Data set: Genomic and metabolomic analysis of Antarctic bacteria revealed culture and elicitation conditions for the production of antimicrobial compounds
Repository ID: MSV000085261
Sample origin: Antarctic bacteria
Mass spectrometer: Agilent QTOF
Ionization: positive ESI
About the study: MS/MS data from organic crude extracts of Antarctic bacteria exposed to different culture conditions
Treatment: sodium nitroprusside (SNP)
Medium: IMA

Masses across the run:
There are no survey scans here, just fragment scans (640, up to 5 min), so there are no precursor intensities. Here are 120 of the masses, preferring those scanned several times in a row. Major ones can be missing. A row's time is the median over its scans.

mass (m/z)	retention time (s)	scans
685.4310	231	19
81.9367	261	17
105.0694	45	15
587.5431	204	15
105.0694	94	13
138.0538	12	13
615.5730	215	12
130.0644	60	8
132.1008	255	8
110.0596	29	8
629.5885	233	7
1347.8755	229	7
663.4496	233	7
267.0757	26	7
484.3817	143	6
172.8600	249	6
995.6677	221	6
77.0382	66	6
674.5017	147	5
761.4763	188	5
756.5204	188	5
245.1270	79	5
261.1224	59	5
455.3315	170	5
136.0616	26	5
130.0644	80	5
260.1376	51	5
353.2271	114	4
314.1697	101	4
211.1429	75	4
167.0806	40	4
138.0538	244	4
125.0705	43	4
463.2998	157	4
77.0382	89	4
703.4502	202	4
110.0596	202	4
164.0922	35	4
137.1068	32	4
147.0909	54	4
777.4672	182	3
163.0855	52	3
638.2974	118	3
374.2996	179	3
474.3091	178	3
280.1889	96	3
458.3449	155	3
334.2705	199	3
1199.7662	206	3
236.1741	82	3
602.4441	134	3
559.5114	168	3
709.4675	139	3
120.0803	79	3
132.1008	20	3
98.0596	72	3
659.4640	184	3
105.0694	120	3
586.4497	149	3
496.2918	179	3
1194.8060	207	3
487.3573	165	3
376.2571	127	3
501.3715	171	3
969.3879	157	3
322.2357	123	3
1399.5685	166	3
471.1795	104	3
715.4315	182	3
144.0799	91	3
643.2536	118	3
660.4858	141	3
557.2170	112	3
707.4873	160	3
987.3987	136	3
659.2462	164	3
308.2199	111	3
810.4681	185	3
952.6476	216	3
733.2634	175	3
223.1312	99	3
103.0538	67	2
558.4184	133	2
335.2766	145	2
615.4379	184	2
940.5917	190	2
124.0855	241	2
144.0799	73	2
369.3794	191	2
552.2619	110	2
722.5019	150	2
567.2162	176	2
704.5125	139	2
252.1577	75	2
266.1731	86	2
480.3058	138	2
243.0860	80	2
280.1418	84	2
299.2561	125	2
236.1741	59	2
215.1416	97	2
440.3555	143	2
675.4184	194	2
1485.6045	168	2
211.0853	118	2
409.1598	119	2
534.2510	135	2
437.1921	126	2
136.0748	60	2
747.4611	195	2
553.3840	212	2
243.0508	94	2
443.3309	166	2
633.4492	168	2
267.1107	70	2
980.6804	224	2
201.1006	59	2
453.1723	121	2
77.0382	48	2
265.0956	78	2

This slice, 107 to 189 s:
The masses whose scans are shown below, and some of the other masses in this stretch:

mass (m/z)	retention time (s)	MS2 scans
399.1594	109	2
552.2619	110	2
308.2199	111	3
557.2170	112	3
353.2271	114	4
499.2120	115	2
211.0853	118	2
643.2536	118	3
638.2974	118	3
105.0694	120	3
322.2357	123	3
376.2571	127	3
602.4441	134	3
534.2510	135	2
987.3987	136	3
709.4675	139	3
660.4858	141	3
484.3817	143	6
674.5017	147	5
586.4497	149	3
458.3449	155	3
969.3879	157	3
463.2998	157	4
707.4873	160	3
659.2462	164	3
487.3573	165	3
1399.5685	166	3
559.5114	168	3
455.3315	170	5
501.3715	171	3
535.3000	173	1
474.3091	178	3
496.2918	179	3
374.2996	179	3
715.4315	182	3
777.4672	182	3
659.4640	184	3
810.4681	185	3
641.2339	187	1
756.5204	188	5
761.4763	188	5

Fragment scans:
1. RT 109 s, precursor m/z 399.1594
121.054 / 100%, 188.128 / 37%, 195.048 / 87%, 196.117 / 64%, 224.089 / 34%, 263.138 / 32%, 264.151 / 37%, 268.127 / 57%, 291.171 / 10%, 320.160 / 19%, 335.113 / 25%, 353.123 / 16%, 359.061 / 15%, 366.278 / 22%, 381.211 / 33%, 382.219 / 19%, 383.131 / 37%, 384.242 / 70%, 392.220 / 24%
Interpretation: The ion is C17H28NaO9+. A better scan would help confirm this.

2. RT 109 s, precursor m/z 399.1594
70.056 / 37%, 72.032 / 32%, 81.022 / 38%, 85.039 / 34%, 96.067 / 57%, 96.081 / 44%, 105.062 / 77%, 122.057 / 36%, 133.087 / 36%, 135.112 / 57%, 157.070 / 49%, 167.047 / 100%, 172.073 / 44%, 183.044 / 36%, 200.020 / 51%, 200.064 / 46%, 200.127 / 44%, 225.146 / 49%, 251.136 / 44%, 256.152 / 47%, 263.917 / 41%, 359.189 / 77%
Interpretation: The ion is C17H28NaO9+. A better scan would help confirm this. Some main peaks are unassigned, so the spectrum may be mixed.

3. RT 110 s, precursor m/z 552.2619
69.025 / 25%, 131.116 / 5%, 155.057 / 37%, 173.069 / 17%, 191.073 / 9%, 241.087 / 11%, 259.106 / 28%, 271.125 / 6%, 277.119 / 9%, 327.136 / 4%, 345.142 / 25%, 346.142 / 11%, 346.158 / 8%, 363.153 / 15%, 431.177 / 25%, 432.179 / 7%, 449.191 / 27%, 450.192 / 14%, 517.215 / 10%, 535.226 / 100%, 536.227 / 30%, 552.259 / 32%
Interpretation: The ion is C24H42NO13+. A better scan would help confirm this.
Peak assignments: m/z 552.259 precursor; m/z 450.192 C19H32NO11+; m/z 277.119 C19H17O2+

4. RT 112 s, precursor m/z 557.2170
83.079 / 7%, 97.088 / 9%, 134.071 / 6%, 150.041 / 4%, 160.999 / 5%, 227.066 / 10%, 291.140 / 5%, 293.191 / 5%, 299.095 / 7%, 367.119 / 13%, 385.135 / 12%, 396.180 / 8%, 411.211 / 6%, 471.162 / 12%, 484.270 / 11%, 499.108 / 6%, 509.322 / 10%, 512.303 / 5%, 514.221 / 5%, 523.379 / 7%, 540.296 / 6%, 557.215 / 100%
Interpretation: Likely CC(O)CC(=O)OC(C)CC(=O)OC(C)CC(=O)OC(C)CC(=O)OC(C)CC(=O)OC(C)CC(=O)O (C24H38O13, [M+Na]+). Likely class: Carboxylic acids and derivatives. A better scan would help confirm this.
Peak assignments: m/z 557.215 precursor; m/z 385.135 C14H25O12+; m/z 299.095 C10H19O10+; m/z 293.191 C21H25O+; m/z 227.066 C12H12NaO3+
Ranked candidates for C24H38O13 [M+Na]+: CC(O)CC(=O)OC(C)CC(=O)OC(C)CC(=O)OC(C)CC(=O)OC(C)CC(=O)OC(C)CC(=O)O 0.75; not listed 0.25

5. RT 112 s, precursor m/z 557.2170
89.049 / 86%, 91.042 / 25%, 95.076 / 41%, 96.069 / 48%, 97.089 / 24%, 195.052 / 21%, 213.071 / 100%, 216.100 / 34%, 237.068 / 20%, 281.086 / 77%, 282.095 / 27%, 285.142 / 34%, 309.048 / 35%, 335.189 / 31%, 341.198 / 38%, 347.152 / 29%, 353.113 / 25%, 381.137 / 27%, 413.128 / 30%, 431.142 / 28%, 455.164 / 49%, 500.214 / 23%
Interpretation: The ion is C24H38NaO13+. A better scan would help confirm this.

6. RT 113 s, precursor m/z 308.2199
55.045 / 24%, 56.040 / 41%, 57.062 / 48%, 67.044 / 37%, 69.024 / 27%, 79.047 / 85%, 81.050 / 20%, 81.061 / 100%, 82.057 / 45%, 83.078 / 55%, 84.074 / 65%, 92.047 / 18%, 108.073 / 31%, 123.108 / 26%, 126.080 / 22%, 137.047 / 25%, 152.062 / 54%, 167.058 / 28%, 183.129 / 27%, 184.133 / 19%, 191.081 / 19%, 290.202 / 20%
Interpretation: Tentative composition C18H30NO3+. A better scan would help confirm this. Some main peaks are unassigned, so the spectrum may be mixed.

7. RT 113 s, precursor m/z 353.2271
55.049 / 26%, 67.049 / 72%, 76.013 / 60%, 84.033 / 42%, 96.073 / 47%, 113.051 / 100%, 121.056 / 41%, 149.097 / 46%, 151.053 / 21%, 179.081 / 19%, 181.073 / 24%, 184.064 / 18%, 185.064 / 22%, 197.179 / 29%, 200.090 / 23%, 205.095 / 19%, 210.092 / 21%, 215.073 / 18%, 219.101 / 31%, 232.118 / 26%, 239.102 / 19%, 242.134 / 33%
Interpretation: Tentative composition C18H34NaO5+. A better scan would help confirm this. Some main peaks are unassigned, so the spectrum may be mixed.

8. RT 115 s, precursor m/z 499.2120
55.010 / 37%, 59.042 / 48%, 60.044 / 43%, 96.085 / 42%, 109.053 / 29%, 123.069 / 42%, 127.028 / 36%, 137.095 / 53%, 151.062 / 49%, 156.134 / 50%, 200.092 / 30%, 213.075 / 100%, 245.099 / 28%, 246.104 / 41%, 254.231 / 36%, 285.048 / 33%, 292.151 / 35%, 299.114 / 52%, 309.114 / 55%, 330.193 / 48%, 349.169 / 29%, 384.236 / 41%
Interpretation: The ion is C22H36NaO11+. A better scan would help confirm this. Some main peaks are unassigned, so the spectrum may be mixed.

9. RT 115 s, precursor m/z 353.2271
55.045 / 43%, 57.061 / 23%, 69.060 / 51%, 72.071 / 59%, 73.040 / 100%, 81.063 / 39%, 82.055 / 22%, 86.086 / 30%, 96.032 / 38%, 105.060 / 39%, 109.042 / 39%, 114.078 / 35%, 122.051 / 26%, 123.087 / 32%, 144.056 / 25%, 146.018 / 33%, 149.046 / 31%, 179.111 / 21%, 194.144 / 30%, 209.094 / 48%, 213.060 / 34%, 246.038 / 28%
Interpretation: Tentative composition C18H34NaO5+. A better scan would help confirm this. Some main peaks are unassigned, so the spectrum may be mixed.

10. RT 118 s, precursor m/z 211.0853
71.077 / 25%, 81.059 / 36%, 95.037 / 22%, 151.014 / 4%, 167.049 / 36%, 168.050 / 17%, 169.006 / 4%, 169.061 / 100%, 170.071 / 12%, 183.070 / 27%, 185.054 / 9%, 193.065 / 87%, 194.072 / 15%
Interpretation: Tentative composition C13H11N2O+. A better scan would help confirm this.

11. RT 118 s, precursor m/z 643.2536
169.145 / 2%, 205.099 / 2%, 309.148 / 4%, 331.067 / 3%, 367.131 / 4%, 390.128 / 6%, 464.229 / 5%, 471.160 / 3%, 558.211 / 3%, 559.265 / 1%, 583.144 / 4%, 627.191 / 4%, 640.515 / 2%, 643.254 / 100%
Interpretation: The ion is C28H44NaO15+. A better scan would help confirm this.

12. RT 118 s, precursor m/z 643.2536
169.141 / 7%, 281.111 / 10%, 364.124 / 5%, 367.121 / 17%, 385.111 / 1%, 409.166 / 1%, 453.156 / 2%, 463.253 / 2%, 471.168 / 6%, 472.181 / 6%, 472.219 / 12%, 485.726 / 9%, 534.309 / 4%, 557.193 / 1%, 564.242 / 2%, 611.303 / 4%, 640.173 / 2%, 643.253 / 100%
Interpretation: The ion is C28H44NaO15+. A better scan would help confirm this.

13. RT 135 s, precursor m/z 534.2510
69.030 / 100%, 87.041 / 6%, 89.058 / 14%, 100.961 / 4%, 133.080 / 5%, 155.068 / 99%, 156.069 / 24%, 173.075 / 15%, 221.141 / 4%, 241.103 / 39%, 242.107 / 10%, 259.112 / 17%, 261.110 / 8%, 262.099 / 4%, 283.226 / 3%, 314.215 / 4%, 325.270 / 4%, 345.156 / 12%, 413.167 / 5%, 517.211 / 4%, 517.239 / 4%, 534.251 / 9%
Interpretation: The ion is C24H40NO12+. A better scan would help confirm this. Some main peaks are unassigned, so the spectrum may be mixed.

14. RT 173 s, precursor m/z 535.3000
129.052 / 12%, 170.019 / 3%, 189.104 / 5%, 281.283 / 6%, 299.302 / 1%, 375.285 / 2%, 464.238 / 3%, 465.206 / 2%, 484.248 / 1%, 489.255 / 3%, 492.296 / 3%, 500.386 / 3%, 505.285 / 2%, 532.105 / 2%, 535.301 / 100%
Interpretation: Losses from the precursor: HNCO to 492.296, C2H6O to 489.255.

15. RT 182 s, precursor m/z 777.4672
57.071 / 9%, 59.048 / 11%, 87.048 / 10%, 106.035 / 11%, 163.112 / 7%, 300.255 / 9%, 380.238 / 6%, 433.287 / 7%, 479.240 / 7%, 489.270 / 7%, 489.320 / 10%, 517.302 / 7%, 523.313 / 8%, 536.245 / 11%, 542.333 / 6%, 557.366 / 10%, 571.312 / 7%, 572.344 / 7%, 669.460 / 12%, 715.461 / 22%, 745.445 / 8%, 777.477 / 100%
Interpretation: Losses from the precursor: CH4O to 745.445. Fragments with one fitting formula: 59.048 C3H7O+, 57.071 C4H9+.

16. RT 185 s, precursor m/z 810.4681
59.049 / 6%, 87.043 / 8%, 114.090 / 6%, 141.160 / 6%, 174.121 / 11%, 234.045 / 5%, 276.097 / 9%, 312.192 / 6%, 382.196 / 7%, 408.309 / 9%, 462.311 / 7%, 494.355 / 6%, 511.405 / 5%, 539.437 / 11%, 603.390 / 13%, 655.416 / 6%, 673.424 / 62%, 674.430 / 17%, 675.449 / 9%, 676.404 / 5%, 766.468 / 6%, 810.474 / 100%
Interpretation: Fragments with one fitting formula: 87.043 C4H7O2+, 59.049 C3H7O+.

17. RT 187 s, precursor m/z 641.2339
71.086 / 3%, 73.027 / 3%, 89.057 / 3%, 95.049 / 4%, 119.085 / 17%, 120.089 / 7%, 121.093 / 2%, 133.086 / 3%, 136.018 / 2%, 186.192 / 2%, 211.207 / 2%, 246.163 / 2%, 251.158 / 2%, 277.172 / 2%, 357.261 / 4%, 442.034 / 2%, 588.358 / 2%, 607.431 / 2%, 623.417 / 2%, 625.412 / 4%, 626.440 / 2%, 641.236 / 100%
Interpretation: Fragments with one fitting formula: 73.027 C3H5O2+, 71.086 C5H11+.

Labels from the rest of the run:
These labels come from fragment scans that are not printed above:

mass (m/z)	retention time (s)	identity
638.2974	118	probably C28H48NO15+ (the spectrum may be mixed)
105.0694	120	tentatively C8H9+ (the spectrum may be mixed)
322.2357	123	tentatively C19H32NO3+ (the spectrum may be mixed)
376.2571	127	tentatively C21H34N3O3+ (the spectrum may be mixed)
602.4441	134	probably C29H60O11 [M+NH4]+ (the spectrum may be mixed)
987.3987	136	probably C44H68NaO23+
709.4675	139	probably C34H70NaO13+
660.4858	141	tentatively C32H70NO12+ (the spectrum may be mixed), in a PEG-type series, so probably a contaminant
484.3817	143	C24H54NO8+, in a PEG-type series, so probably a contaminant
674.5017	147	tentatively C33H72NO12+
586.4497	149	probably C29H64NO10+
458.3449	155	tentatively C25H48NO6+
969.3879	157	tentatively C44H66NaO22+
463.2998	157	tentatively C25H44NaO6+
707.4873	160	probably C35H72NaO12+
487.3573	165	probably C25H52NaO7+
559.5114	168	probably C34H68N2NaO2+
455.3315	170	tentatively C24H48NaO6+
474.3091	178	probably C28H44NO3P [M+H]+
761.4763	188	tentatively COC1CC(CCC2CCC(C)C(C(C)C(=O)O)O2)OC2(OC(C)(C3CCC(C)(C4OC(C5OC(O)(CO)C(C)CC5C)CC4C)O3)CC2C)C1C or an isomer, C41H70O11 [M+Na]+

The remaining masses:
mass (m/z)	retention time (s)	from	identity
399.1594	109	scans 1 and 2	probably C17H28NaO9+
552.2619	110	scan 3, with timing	probably [M+NH4]+ of the molecule that gives 557.2170 (C24H38O13), usually a lab contaminant
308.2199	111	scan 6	tentatively C18H30NO3+ (the spectrum may be mixed)
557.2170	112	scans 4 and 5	likely CC(O)CC(=O)OC(C)CC(=O)OC(C)CC(=O)OC(C)CC(=O)OC(C)CC(=O)OC(C)CC(=O)O, C24H38O13 [M+Na]+, usually a lab contaminant
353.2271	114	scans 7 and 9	tentatively C18H34NaO5+ (the spectrum may be mixed)
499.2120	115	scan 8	probably C22H36NaO11+ (the spectrum may be mixed)
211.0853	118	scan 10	tentatively C13H11N2O+
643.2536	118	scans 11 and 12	probably C28H44NaO15+
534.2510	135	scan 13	probably C24H40NO12+ (the spectrum may be mixed)
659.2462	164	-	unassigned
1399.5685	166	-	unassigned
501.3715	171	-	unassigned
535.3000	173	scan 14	unassigned
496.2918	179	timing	probably [M+Na]+ of the molecule that gives 474.3091 (C28H44NO3P)
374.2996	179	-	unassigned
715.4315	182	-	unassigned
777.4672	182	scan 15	unassigned
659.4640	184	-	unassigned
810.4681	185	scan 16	unassigned
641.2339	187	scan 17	unassigned
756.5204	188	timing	probably [M+NH4]+ of the molecule that gives 761.4763 (C41H70O11)

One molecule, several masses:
- At 112 s, 2 masses probably come from one molecule, likely CC(O)CC(=O)OC(C)CC(=O)OC(C)CC(=O)OC(C)CC(=O)OC(C)CC(=O)OC(C)CC(=O)O (C24H38O13), usually a lab contaminant: 557.2170 [M+Na]+ and 552.2619 [M+NH4]+.
- At 178 s, 2 masses probably come from one molecule, C28H44NO3P: 474.3091 [M+H]+ and 496.2918 [M+Na]+.
- At 188 s, 2 masses probably come from one molecule, tentatively COC1CC(CCC2CCC(C)C(C(C)C(=O)O)O2)OC2(OC(C)(C3CCC(C)(C4OC(C5OC(O)(CO)C(C)CC5C)CC4C)O3)CC2C)C1C or an isomer (C41H70O11): 761.4763 [M+Na]+ and 756.5204 [M+NH4]+.